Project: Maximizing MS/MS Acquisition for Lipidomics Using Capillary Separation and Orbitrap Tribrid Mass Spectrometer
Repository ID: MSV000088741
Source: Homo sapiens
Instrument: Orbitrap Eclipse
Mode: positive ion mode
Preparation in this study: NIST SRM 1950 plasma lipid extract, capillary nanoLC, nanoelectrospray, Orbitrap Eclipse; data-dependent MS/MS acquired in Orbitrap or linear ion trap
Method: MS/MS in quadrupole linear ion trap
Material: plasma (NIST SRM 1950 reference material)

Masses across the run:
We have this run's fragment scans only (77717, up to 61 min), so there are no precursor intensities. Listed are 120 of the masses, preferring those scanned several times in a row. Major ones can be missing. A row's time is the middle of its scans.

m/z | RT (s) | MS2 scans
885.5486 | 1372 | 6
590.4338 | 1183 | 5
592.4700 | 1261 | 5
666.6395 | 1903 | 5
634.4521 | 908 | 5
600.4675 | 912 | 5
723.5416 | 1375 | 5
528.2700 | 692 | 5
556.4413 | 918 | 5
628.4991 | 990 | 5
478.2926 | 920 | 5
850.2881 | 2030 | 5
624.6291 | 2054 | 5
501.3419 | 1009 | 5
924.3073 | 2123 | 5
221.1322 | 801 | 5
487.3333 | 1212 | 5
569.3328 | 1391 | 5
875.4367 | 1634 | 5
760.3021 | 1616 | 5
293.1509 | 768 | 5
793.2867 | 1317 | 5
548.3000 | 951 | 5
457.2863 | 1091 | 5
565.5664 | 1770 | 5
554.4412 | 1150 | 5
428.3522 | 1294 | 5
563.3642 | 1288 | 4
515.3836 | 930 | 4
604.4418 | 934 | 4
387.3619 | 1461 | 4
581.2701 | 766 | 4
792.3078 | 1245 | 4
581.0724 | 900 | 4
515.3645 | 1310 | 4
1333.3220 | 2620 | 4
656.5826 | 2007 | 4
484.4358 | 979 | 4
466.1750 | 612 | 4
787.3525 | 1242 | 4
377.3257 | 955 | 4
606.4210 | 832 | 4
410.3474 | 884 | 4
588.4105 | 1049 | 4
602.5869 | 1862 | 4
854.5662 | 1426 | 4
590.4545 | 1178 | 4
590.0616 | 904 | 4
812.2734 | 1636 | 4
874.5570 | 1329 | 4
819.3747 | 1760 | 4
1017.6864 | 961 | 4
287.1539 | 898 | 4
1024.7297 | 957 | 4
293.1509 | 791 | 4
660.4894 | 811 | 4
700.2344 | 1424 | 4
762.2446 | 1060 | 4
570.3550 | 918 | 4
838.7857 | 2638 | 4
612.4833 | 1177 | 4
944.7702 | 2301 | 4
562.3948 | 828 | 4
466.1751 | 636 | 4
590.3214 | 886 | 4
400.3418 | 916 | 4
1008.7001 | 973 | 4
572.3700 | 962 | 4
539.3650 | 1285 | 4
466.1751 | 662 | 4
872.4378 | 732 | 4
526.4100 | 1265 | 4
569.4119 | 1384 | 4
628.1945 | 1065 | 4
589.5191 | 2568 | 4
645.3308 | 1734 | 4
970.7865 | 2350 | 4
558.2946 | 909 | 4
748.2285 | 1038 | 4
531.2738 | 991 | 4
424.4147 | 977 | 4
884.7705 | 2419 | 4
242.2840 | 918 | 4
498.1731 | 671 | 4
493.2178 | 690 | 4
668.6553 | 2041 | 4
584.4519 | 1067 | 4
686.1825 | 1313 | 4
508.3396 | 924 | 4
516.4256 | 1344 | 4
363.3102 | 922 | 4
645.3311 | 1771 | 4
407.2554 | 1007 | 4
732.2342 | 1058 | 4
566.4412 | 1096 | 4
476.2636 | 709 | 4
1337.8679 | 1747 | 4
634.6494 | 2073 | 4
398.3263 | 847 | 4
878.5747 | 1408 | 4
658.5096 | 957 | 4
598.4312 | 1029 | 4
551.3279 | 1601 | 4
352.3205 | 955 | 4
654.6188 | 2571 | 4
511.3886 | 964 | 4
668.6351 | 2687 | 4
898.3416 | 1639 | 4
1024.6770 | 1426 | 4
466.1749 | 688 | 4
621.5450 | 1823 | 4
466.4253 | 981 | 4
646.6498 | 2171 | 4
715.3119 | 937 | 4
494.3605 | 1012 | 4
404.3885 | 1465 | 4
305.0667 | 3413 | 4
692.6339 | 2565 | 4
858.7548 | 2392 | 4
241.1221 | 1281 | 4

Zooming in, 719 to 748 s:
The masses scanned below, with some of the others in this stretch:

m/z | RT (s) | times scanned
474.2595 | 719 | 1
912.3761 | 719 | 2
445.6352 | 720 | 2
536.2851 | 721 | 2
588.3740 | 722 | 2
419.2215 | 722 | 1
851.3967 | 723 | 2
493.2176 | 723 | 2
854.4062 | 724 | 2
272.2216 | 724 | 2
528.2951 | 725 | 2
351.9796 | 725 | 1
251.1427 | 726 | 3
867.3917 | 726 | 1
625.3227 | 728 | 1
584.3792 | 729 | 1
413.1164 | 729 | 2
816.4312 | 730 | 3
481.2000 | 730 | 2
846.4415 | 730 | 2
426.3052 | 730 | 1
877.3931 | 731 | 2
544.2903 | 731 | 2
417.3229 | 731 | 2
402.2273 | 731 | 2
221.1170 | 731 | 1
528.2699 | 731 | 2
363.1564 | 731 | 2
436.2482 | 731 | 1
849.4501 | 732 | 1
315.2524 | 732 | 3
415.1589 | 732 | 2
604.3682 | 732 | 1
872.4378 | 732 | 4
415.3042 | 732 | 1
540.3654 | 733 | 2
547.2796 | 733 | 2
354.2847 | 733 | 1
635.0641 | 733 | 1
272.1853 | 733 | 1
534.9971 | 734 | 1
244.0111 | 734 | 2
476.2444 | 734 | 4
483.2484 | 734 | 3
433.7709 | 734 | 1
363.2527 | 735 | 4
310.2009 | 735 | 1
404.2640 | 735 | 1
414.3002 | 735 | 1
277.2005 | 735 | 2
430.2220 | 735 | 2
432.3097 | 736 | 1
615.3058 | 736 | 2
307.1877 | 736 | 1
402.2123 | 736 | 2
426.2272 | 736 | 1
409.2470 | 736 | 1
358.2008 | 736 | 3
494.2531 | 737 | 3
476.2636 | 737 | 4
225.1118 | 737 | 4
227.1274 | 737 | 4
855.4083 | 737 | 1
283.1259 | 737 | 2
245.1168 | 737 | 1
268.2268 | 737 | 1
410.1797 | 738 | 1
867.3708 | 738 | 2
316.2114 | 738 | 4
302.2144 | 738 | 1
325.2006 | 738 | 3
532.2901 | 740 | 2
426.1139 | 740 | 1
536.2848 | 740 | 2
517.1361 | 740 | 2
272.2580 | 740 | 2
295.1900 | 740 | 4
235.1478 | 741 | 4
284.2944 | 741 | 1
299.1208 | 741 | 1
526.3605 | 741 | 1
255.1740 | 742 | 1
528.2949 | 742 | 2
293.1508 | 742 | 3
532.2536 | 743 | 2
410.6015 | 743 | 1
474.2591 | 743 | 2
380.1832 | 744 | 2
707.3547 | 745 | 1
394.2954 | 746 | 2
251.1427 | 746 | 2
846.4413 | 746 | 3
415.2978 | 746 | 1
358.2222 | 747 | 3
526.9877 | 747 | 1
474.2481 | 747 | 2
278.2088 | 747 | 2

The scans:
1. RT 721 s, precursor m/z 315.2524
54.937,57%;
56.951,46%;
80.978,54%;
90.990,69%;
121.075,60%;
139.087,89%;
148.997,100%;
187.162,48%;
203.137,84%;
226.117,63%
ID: Best ion formula, uncertain: C18H35O4+. A better scan would help confirm this. Some main peaks are unassigned, so the spectrum may be mixed.

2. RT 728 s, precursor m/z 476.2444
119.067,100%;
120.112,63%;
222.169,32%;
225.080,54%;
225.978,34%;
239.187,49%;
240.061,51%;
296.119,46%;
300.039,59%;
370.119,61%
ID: Reads as siloxane background ion. A better scan would help confirm this.

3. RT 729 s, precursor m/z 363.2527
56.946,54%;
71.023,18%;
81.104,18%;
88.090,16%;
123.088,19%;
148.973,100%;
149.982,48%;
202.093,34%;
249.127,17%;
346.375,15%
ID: Best ion formula, uncertain: C22H35O4+. A better scan would help confirm this. Some main peaks are unassigned, so the spectrum may be mixed.

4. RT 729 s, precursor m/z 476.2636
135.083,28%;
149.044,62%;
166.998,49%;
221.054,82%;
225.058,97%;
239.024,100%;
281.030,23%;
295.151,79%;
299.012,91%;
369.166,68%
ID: Reads as siloxane background ion. A better scan would help confirm this.

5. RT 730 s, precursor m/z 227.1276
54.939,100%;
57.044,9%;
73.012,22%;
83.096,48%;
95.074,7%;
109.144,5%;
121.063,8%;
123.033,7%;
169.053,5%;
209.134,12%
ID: The ion is C12H19O4+. A better scan would help confirm this. Some main peaks are unassigned, so the spectrum may be mixed.

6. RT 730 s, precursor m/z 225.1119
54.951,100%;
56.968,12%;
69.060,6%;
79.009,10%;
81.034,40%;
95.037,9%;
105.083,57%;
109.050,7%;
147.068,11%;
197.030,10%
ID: The ion is C12H17O4+. A better scan would help confirm this.

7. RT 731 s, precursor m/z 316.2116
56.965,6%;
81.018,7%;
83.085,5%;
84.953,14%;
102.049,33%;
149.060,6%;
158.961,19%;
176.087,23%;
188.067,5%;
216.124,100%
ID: Best ion formula, uncertain: C16H30NO5+. A better scan would help confirm this.

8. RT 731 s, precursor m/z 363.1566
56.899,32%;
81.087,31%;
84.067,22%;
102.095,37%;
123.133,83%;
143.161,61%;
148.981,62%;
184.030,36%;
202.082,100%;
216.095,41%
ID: Best ion formula, uncertain: C21H24NaO4+. This ion alone may not settle the call. Some main peaks are unassigned, so the spectrum may be mixed.

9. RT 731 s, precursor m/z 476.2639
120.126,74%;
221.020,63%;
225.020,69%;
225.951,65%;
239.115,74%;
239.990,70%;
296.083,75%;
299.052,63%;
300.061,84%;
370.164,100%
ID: Reads as siloxane background ion. A better scan would help confirm this.

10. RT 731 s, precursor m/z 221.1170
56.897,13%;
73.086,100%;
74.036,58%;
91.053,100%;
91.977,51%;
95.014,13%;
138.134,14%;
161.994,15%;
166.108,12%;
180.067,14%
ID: Best ion formula, uncertain: C13H17O3+. A better scan would help confirm this. Some main peaks are unassigned, so the spectrum may be mixed.

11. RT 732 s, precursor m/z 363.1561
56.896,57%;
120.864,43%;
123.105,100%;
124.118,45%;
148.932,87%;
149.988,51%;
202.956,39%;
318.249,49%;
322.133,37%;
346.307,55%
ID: Best ion formula, uncertain: C21H24NaO4+. This ion alone may not settle the call. Some main peaks are unassigned, so the spectrum may be mixed.

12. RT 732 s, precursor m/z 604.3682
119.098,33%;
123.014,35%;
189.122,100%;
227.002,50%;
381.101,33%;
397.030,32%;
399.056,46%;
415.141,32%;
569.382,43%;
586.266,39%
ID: Unknown.

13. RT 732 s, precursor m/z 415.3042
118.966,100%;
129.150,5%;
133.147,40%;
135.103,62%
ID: Best ion formula, uncertain: C26H40NO3+. What was isolated is the M+1 isotope of that ion.

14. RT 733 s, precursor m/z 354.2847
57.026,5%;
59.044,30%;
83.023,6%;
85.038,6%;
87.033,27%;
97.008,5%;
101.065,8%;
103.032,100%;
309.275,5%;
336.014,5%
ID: The ion is C17H40NO6+. A better scan would help confirm this. Some main peaks are unassigned, so the spectrum may be mixed.

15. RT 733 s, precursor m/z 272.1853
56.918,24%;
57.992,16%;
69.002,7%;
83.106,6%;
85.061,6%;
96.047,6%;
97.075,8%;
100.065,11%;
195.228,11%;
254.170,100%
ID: Best ion formula, uncertain: C14H26NO4+. Some main peaks are unassigned, so the spectrum may be mixed.

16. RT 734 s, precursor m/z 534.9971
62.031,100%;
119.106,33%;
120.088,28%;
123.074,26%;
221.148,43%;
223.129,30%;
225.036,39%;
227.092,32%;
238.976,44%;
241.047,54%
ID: Not annotated.

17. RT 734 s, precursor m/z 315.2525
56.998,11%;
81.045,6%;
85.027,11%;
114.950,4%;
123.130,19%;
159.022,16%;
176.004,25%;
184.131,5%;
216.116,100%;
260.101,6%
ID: Best ion formula, uncertain: C18H35O4+. A better scan would help confirm this. Some main peaks are unassigned, so the spectrum may be mixed.

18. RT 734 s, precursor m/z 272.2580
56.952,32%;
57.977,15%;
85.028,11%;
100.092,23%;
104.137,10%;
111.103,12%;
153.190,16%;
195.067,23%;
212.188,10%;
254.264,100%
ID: No annotation.

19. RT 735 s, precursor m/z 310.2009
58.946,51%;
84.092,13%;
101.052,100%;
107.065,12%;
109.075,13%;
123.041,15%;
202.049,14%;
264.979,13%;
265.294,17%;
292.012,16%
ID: Best ion formula, uncertain: C17H28NO4+. A better scan would help confirm this. Some main peaks are unassigned, so the spectrum may be mixed.

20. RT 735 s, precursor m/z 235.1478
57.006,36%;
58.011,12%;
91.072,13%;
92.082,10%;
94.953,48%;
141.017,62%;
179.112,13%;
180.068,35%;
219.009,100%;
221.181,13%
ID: Best ion formula, uncertain: C18H19+. A better scan would help confirm this. Some main peaks are unassigned, so the spectrum may be mixed.

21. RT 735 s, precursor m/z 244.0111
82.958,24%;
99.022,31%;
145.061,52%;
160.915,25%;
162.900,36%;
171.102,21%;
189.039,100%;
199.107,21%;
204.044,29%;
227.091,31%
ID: Unknown.

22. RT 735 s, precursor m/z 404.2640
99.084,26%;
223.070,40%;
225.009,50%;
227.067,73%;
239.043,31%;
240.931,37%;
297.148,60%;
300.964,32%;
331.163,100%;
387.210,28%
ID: Not annotated.

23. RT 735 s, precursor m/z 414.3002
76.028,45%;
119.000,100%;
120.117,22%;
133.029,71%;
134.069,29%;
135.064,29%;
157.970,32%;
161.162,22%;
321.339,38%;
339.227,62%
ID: Best ion formula, uncertain: C26H40NO3+. Some main peaks are unassigned, so the spectrum may be mixed.

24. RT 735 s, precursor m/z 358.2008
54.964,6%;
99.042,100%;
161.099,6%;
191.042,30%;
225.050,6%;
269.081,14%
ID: Best ion formula, uncertain: C21H28NO4+. Some main peaks are unassigned, so the spectrum may be mixed.

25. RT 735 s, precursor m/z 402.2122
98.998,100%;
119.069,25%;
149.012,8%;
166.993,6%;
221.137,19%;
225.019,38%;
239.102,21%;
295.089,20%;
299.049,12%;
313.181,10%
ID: Reads as siloxane background ion. A better scan would help confirm this.

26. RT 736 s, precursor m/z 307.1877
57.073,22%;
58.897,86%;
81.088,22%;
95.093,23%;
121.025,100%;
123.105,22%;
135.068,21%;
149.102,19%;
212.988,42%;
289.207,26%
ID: Best ion formula, uncertain: C16H28NaO4+. This ion alone may not settle the call.

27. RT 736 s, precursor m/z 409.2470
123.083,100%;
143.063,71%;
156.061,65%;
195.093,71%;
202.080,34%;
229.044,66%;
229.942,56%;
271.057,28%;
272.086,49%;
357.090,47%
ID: No annotation.

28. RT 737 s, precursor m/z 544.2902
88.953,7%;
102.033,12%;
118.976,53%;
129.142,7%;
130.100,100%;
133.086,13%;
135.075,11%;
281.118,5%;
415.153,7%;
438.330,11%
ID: Unknown.

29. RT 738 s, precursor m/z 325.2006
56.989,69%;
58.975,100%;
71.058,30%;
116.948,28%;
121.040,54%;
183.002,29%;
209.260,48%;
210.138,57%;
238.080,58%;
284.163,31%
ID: Best ion formula, uncertain: C18H29O5+. A better scan would help confirm this. Some main peaks are unassigned, so the spectrum may be mixed.

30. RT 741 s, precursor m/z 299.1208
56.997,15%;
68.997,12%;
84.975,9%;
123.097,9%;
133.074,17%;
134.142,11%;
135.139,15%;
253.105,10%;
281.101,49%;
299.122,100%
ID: Unknown.

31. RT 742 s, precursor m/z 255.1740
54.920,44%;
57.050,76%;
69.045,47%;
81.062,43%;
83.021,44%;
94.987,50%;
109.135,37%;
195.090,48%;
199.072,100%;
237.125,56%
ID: No confident match or formula.

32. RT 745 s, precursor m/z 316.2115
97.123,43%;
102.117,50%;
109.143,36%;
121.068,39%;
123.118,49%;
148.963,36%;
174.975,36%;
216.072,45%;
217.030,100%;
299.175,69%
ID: Best ion formula, uncertain: C16H30NO5+. A better scan would help confirm this. Some main peaks are unassigned, so the spectrum may be mixed.

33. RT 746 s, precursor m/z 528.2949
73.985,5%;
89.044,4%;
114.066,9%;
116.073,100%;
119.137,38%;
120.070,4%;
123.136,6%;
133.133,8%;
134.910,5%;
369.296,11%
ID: Not annotated.

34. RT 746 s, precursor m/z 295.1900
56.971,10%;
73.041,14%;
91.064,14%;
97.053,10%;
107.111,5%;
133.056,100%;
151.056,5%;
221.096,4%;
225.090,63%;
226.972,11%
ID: Reads as siloxane background ion. A better scan would help confirm this.

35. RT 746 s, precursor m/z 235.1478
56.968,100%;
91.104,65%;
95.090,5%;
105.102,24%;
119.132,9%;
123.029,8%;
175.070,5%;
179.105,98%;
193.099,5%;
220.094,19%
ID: Best ion formula, uncertain: C18H19+. A better scan would help confirm this. Some main peaks are unassigned, so the spectrum may be mixed.

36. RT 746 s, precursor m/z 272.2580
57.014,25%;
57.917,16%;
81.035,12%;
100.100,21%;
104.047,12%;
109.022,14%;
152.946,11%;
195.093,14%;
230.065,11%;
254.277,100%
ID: Best ion formula, uncertain: C16H34NO2+. Some main peaks are unassigned, so the spectrum may be mixed.

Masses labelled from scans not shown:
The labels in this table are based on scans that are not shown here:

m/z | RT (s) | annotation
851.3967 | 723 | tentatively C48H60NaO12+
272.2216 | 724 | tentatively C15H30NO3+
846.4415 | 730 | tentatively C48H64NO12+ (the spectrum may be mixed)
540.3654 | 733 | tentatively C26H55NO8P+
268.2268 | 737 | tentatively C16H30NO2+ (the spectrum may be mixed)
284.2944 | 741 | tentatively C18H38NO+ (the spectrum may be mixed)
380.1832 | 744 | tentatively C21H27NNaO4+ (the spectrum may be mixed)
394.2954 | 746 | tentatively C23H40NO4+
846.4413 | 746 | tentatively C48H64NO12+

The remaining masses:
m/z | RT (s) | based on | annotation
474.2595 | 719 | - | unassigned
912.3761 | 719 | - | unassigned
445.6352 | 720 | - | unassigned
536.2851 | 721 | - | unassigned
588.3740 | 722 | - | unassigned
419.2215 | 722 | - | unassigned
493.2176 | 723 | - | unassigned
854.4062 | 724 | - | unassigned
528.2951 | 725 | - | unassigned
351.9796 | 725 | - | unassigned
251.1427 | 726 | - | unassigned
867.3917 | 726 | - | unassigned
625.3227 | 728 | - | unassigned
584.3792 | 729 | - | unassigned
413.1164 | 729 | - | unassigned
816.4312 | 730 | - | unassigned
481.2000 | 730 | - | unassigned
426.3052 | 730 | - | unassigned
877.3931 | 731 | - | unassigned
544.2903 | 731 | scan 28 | unassigned
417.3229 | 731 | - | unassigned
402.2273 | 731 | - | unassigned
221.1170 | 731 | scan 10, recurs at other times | tentatively C13H17O3+ (the spectrum may be mixed) (perhaps background, or a peak's tail)
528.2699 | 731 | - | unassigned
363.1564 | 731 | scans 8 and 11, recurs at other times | tentatively C21H24NaO4+ (the spectrum may be mixed) (perhaps background, or a peak's tail)
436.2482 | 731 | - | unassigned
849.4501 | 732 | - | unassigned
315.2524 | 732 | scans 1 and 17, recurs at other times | tentatively C18H35O4+ (the spectrum may be mixed) (perhaps background, or a peak's tail)
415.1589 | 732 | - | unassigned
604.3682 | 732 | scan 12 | unassigned
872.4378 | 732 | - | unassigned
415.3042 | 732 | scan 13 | perhaps an isotope peak of C26H40NO3+
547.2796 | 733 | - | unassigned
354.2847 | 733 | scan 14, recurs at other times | probably C17H40NO6+ (the spectrum may be mixed) (perhaps background, or a peak's tail)
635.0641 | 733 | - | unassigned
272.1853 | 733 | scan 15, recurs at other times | tentatively C14H26NO4+ (the spectrum may be mixed) (perhaps background, or a peak's tail)
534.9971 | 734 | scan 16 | unassigned
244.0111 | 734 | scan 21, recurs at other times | unassigned (perhaps background, or a peak's tail)
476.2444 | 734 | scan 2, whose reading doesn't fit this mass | unassigned
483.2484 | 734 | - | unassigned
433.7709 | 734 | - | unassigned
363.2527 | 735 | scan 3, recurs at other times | tentatively C22H35O4+ (the spectrum may be mixed) (perhaps background, or a peak's tail)
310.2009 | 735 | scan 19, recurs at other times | tentatively C17H28NO4+ (the spectrum may be mixed) (perhaps background, or a peak's tail)
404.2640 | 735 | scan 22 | unassigned
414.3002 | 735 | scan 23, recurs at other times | tentatively C26H40NO3+ (the spectrum may be mixed) (perhaps background, or a peak's tail)
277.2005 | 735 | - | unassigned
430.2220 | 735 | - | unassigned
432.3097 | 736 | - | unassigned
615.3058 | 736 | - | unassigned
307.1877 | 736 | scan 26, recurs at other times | tentatively C16H28NaO4+ (perhaps background, or a peak's tail)
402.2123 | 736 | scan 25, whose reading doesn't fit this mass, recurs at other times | unassigned (perhaps background, or a peak's tail)
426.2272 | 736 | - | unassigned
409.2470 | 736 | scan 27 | unassigned
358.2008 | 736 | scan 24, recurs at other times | tentatively C21H28NO4+ (the spectrum may be mixed) (perhaps background, or a peak's tail)
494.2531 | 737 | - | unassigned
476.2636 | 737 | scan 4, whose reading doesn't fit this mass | unassigned
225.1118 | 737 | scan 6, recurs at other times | probably C12H17O4+ (perhaps background, or a peak's tail)
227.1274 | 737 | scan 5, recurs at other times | probably C12H19O4+ (the spectrum may be mixed) (perhaps background, or a peak's tail)
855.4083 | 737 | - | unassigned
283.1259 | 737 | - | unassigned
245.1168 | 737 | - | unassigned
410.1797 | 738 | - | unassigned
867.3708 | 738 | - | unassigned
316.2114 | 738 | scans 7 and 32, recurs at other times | tentatively C16H30NO5+ (perhaps background, or a peak's tail)
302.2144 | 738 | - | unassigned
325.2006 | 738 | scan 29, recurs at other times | tentatively C18H29O5+ (the spectrum may be mixed) (perhaps background, or a peak's tail)
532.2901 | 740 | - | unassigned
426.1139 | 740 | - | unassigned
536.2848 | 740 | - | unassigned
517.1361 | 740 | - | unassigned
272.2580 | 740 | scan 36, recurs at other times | tentatively C16H34NO2+ (the spectrum may be mixed) (perhaps background, or a peak's tail)
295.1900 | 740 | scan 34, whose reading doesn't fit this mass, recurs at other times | unassigned (perhaps background, or a peak's tail)
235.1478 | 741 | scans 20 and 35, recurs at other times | tentatively C18H19+ (the spectrum may be mixed) (perhaps background, or a peak's tail)
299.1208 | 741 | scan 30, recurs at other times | unassigned (perhaps background, or a peak's tail)
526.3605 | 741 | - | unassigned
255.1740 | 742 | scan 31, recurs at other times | unassigned (perhaps background, or a peak's tail)
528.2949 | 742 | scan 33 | unassigned
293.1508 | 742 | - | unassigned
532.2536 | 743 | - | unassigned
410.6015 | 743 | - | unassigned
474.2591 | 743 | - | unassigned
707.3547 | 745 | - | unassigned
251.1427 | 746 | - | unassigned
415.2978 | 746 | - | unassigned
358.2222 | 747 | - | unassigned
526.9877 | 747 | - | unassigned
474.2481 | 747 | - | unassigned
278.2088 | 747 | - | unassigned